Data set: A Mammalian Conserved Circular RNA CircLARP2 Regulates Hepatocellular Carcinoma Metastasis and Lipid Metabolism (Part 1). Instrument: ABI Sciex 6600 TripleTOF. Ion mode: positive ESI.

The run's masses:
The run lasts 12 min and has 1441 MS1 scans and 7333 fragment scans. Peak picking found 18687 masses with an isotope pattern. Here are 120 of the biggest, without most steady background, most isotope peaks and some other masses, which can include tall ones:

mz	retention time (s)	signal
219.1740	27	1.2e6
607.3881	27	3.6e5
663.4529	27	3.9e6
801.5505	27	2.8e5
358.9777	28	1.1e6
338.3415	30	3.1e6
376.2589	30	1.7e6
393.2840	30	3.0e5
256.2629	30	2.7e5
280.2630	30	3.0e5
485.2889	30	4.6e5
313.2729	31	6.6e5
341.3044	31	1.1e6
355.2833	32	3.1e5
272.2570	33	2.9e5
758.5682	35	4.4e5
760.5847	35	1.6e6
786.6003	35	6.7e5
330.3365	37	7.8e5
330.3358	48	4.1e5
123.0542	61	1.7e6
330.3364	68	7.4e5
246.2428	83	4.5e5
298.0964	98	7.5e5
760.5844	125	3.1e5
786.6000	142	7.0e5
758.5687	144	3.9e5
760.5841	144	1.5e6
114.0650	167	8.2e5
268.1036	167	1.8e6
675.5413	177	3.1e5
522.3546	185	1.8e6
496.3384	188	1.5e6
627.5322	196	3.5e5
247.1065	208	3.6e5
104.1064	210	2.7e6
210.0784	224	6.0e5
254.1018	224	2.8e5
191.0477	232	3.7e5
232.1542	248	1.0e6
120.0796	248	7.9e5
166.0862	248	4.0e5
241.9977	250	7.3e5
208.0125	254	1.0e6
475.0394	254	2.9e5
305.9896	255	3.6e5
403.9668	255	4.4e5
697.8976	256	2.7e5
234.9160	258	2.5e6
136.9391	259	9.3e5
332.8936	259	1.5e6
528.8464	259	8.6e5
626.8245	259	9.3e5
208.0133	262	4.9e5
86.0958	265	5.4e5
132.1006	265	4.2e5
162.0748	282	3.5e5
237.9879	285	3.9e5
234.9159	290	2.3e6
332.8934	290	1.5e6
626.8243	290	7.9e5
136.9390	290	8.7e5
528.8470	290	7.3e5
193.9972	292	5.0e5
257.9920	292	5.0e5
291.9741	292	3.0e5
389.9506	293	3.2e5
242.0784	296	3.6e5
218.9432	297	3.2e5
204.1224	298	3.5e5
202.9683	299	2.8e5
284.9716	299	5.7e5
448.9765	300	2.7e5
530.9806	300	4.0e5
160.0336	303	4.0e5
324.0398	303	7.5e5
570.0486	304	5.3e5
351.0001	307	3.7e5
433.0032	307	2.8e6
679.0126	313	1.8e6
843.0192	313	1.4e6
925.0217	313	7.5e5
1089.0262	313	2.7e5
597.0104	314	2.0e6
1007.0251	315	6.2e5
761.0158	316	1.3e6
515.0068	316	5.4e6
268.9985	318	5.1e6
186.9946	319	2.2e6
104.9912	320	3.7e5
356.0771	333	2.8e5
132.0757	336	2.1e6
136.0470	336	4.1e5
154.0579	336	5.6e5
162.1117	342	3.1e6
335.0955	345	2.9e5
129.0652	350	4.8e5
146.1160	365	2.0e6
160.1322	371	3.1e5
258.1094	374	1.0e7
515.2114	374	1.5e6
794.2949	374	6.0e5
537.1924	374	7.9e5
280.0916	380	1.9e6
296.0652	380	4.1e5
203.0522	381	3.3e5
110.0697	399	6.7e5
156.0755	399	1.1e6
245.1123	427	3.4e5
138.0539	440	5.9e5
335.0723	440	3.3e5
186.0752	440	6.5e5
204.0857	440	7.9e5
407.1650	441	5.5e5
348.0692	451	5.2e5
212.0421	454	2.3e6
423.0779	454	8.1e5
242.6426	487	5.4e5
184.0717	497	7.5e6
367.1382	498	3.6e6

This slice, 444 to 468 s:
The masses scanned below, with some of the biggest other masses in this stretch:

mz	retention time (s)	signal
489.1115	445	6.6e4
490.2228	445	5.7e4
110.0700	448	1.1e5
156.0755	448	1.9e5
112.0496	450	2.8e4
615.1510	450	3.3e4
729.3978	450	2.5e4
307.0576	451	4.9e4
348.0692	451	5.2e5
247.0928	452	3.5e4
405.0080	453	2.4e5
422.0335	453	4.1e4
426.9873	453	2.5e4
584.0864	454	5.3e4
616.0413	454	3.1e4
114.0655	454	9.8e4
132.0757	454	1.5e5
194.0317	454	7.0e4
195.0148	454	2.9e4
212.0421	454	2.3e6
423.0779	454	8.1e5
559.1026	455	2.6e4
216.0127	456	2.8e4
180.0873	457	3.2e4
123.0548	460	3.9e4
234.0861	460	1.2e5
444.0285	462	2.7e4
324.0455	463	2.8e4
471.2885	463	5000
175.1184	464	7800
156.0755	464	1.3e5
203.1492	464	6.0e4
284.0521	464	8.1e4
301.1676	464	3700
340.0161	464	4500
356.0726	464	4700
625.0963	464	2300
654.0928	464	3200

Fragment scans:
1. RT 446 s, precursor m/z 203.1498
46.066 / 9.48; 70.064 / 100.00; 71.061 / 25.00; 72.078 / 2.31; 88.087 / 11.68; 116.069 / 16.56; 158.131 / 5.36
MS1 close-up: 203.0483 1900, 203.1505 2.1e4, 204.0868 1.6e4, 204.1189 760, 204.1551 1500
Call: C8H19N4O2+; most likely C8H18N4O2 as [M+H]+. No structure assigned.
Peak assignments: 88.087 C3H10N3+; 71.061 C3H7N2+; 70.064 C4H8N+; 46.066 C2H8N+

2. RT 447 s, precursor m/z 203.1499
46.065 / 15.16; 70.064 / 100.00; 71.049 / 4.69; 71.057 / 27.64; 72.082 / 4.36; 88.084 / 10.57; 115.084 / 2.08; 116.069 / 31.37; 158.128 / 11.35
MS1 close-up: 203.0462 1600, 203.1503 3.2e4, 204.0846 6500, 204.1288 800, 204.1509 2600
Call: C8H19N4O2+; most likely C8H18N4O2 as [M+H]+. No structure assigned.
Peak assignments: 158.128 C7H16N3O+; 72.082 C4H10N+; 71.049 C4H7O+; 70.064 C4H8N+; 46.065 C2H8N+

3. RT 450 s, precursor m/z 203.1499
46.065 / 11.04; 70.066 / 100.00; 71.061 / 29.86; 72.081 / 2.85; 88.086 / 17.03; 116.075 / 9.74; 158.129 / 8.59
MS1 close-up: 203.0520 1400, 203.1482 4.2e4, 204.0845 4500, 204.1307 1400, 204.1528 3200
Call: C8H19N4O2+; most likely C8H18N4O2 as [M+H]+. No structure assigned.
Peak assignments: 158.129 C7H16N3O+; 88.086 C3H10N3+; 71.061 C3H7N2+; 70.066 C4H8N+; 46.065 C2H8N+

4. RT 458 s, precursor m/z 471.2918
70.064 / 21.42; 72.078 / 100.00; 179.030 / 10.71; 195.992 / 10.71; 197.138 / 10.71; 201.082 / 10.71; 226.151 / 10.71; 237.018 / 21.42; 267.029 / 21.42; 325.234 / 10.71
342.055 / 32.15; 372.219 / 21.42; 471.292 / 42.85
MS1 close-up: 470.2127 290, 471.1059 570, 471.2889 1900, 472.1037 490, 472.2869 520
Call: Losses from the precursor: C6H10O4 to 325.234. By mass alone: 70.064 C4H8N+. Often a marker: 70.064 (proline immonium); isomers are possible. Formula: undetermined. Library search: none.

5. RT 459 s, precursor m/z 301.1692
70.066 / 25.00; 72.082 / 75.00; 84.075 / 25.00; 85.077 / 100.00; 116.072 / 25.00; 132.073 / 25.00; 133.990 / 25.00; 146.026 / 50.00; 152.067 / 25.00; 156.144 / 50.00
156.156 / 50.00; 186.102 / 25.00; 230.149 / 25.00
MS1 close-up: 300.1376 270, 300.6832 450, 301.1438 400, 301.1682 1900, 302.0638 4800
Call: By mass alone: 116.072 C5H10NO2+, 85.077 C4H9N2+, 72.082 C4H10N+, 70.066 C4H8N+. Often a marker: 70.066 (proline immonium); isomers are possible. Formula: undetermined. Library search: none.

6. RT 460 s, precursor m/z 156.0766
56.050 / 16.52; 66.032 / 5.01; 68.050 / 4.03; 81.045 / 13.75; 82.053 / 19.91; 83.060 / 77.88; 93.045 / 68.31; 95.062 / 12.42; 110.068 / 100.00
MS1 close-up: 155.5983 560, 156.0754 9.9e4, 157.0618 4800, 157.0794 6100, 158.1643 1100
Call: [M+H]+ of histidine (C6H9N3O2); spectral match. c1nc[nH]c1CC(N)C(=O)O.
Peak assignments: 95.062 C5H7N2+; 93.045 C5H5N2+; 83.060 C4H7N2+ (*Cc1cnc[nH]1); 81.045 C4H5N2+ (*Cc1cnc[nH]1); 68.050 C4H6N+; 56.050 C3H6N+

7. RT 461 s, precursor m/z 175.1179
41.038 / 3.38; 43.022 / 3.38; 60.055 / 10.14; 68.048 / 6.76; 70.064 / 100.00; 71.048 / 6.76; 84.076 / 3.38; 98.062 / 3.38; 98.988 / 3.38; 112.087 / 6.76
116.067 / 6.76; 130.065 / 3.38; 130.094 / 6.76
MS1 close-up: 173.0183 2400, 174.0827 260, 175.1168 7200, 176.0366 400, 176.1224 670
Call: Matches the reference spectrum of Arginine. Formula C6H14N4O2, ion [M+H]+, structure N=C(N)NCCCC(N)C(=O)O.
Peak assignments: 112.087 C5H10N3+; 70.064 C4H8N+

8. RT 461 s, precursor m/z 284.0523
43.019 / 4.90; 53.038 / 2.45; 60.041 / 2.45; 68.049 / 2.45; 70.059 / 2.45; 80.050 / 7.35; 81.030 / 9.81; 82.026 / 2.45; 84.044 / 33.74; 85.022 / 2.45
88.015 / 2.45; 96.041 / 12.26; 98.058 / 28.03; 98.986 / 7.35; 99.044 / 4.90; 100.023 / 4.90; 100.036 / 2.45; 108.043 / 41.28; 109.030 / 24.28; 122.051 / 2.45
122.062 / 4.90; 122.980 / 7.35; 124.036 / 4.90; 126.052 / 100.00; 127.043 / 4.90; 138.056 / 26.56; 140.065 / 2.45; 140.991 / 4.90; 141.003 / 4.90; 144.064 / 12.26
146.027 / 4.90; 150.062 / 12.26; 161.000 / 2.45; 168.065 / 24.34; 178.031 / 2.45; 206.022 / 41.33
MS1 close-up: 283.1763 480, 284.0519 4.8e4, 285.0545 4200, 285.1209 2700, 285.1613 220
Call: Tentative composition C8H15NO8P+.

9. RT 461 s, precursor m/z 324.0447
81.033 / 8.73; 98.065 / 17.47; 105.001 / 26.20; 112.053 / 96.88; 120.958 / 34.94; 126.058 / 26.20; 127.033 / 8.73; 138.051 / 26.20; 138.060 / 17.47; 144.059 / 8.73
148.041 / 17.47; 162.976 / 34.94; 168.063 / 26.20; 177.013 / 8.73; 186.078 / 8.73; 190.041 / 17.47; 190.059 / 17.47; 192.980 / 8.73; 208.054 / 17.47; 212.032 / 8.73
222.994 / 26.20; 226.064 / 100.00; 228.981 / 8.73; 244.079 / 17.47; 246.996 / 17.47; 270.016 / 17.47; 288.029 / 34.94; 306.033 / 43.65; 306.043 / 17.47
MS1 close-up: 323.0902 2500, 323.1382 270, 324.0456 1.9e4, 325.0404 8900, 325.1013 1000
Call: Tentative composition C8H16NNaO9P+. Class: Organooxygen compounds.
Possible structures for C8H16NO9P [M+Na]+ (probability): N-Acetyl-D-Glucosamine 6-Phosphate, CC(=O)NC1C(O)OC(COP(=O)(O)O)C(O)C1O (0.36); N-Acetyl-glucosamine 1-phosphate, CC(=O)NC1C(OP(=O)(O)O)OC(CO)C(O)C1O (0.16); CC(=O)NC(C=O)C(O)C(O)C(O)COP(=O)(O)O (0.10); something else (0.38)
Peak assignments: 306.033 C8H14NNaO8P+; 246.996 C6H9NaO7P+; 244.079 C8H15NNaO6+; 212.032 C5H11NO6P+; 190.059 C5H14NNaO3P+; 168.063 C6H11NNaO3+; 162.976 C2H5NaO5P+; 138.051 C5H9NNaO2+; 81.033 C5H5O+

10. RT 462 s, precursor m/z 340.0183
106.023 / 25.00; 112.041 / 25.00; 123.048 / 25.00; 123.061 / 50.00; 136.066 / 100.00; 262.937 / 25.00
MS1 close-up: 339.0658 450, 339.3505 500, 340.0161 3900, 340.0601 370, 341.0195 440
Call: [M+K]+ of C8H16NO9P; best candidate, uncertain: N-Acetyl-D-Glucosamine 6-Phosphate, CC(=O)NC1C(O)OC(COP(=O)(O)O)C(O)C1O. This ion alone may not settle the call.
Peak assignments: 262.937 C5H5KO8P+

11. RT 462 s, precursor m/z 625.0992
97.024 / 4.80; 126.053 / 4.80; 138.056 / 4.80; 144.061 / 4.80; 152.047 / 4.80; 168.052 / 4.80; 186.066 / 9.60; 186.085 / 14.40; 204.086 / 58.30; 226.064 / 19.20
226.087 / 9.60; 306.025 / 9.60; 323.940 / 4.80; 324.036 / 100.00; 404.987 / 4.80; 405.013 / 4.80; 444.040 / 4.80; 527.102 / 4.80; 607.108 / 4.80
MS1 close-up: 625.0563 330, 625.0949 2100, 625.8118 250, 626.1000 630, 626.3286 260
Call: Appears at about the same time as scan 10, and together they fit one molecule, C8H16NO9P, as [M+K]+ there and [2M+Na]+ here. [2M+Na]+ of C8H16NO9P; best candidate, uncertain: N-Acetyl-D-Glucosamine 6-Phosphate, CC(=O)NC1C(O)OC(COP(=O)(O)O)C(O)C1O. This ion alone may not settle the call.
Peak assignments: 204.086 C8H14NO5+; 126.053 C4H9NNaO2+

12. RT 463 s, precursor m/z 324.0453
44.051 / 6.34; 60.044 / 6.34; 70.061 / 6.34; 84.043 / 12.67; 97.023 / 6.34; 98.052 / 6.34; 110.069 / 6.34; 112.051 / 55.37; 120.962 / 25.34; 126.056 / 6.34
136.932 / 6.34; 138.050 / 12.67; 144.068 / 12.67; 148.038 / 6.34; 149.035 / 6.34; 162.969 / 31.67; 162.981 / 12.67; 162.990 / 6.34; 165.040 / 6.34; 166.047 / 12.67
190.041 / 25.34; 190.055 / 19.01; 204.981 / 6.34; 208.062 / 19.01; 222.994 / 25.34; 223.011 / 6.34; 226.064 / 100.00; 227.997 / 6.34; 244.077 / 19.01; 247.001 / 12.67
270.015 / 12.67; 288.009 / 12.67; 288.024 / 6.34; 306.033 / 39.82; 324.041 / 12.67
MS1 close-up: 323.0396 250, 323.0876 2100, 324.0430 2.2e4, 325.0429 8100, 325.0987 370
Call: Tentative composition C8H16NNaO9P+.

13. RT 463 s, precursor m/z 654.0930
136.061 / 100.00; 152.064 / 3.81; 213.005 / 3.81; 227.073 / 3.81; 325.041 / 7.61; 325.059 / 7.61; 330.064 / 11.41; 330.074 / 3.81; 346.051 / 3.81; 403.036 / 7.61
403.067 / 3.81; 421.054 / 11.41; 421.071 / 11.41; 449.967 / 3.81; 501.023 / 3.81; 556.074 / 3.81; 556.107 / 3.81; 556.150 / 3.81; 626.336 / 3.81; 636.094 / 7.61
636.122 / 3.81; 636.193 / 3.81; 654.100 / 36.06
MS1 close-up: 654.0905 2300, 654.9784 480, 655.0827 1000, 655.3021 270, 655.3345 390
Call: C19H26N7O15P2+; most likely C19H25N7O15P2 as [M+H]+. No structure assigned. This scan alone may not settle the call.

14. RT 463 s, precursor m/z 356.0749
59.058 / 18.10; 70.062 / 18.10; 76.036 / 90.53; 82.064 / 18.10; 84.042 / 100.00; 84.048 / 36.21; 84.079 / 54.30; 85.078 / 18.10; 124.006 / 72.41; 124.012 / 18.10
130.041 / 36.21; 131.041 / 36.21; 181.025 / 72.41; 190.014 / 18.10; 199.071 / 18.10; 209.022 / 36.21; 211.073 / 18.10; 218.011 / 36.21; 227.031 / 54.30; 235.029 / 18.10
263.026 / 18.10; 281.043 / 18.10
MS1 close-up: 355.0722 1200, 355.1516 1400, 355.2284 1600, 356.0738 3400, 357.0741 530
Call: Losses from the precursor: C2H5NO2 to 281.043, C5H7NO3 to 227.031. Formula: undetermined. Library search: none.

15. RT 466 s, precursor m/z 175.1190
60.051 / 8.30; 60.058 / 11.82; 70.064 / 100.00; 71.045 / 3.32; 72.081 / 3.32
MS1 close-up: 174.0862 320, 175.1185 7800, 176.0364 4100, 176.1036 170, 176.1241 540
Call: [M+H]+ of C6H14N4O2; best candidate, uncertain: Arginine, NC(N)=NCCCC(N)C(=O)O.
Possible structures for C6H14N4O2 [M+H]+ (probability): Arginine, NC(N)=NCCCC(N)C(=O)O (0.53); something else (0.47)
Peak assignments: 70.064 C4H8N+

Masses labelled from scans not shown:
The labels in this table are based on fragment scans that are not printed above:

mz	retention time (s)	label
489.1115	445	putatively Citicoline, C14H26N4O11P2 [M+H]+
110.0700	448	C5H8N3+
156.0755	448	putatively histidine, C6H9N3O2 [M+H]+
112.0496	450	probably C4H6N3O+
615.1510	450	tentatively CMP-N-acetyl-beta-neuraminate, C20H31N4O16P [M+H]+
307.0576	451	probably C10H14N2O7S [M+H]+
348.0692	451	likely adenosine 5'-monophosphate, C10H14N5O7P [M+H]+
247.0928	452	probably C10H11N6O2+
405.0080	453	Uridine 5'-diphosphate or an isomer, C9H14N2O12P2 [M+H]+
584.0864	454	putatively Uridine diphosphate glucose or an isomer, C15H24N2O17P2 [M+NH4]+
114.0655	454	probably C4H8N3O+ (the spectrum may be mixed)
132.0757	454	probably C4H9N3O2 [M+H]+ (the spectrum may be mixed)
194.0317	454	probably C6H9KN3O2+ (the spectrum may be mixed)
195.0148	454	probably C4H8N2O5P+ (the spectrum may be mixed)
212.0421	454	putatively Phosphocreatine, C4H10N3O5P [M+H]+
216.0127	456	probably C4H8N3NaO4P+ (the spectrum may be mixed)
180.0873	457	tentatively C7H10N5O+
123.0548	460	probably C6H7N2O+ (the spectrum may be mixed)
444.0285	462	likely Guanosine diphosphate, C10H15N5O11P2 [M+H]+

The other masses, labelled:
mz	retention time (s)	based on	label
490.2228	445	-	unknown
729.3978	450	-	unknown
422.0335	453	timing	probably [M+NH4]+ of the molecule that gives 405.0080 (Uridine 5'-diphosphate or an isomer)
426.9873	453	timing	probably [M+Na]+ of the molecule that gives 405.0080 (Uridine 5'-diphosphate or an isomer)
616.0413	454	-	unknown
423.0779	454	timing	probably [2M+H]+ of the molecule that gives 212.0421 (putatively Phosphocreatine)
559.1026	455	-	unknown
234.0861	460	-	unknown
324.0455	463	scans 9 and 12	tentatively C8H16NNaO9P+
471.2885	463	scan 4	unknown
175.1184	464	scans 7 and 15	putatively Arginine, C6H14N4O2 [M+H]+
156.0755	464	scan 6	putatively histidine, C6H9N3O2 [M+H]+
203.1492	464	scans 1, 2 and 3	probably C8H18N4O2 [M+H]+
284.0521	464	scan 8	tentatively C8H15NO8P+
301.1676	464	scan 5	unknown
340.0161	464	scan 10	tentatively N-Acetyl-D-Glucosamine 6-Phosphate, C8H16NO9P [M+K]+
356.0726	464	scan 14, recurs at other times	unknown (perhaps background, or a peak's tail)
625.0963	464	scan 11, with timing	probably [2M+Na]+ of the molecule that gives 340.0161 (tentatively N-Acetyl-D-Glucosamine 6-Phosphate)
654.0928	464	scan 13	probably C19H25N7O15P2 [M+H]+

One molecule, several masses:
- At 453 s, 3 masses probably come from one molecule, Uridine 5'-diphosphate or an isomer (C9H14N2O12P2): 405.0080 [M+H]+, 426.9873 [M+Na]+ and 422.0335 [M+NH4]+.
- At 454 s, 2 masses probably come from one molecule, putatively Phosphocreatine (C4H10N3O5P): 212.0421 [M+H]+ and 423.0779 [2M+H]+.
- At 464 s, 2 masses probably come from one molecule, tentatively N-Acetyl-D-Glucosamine 6-Phosphate (C8H16NO9P): 340.0161 [M+K]+ and 625.0963 [2M+Na]+.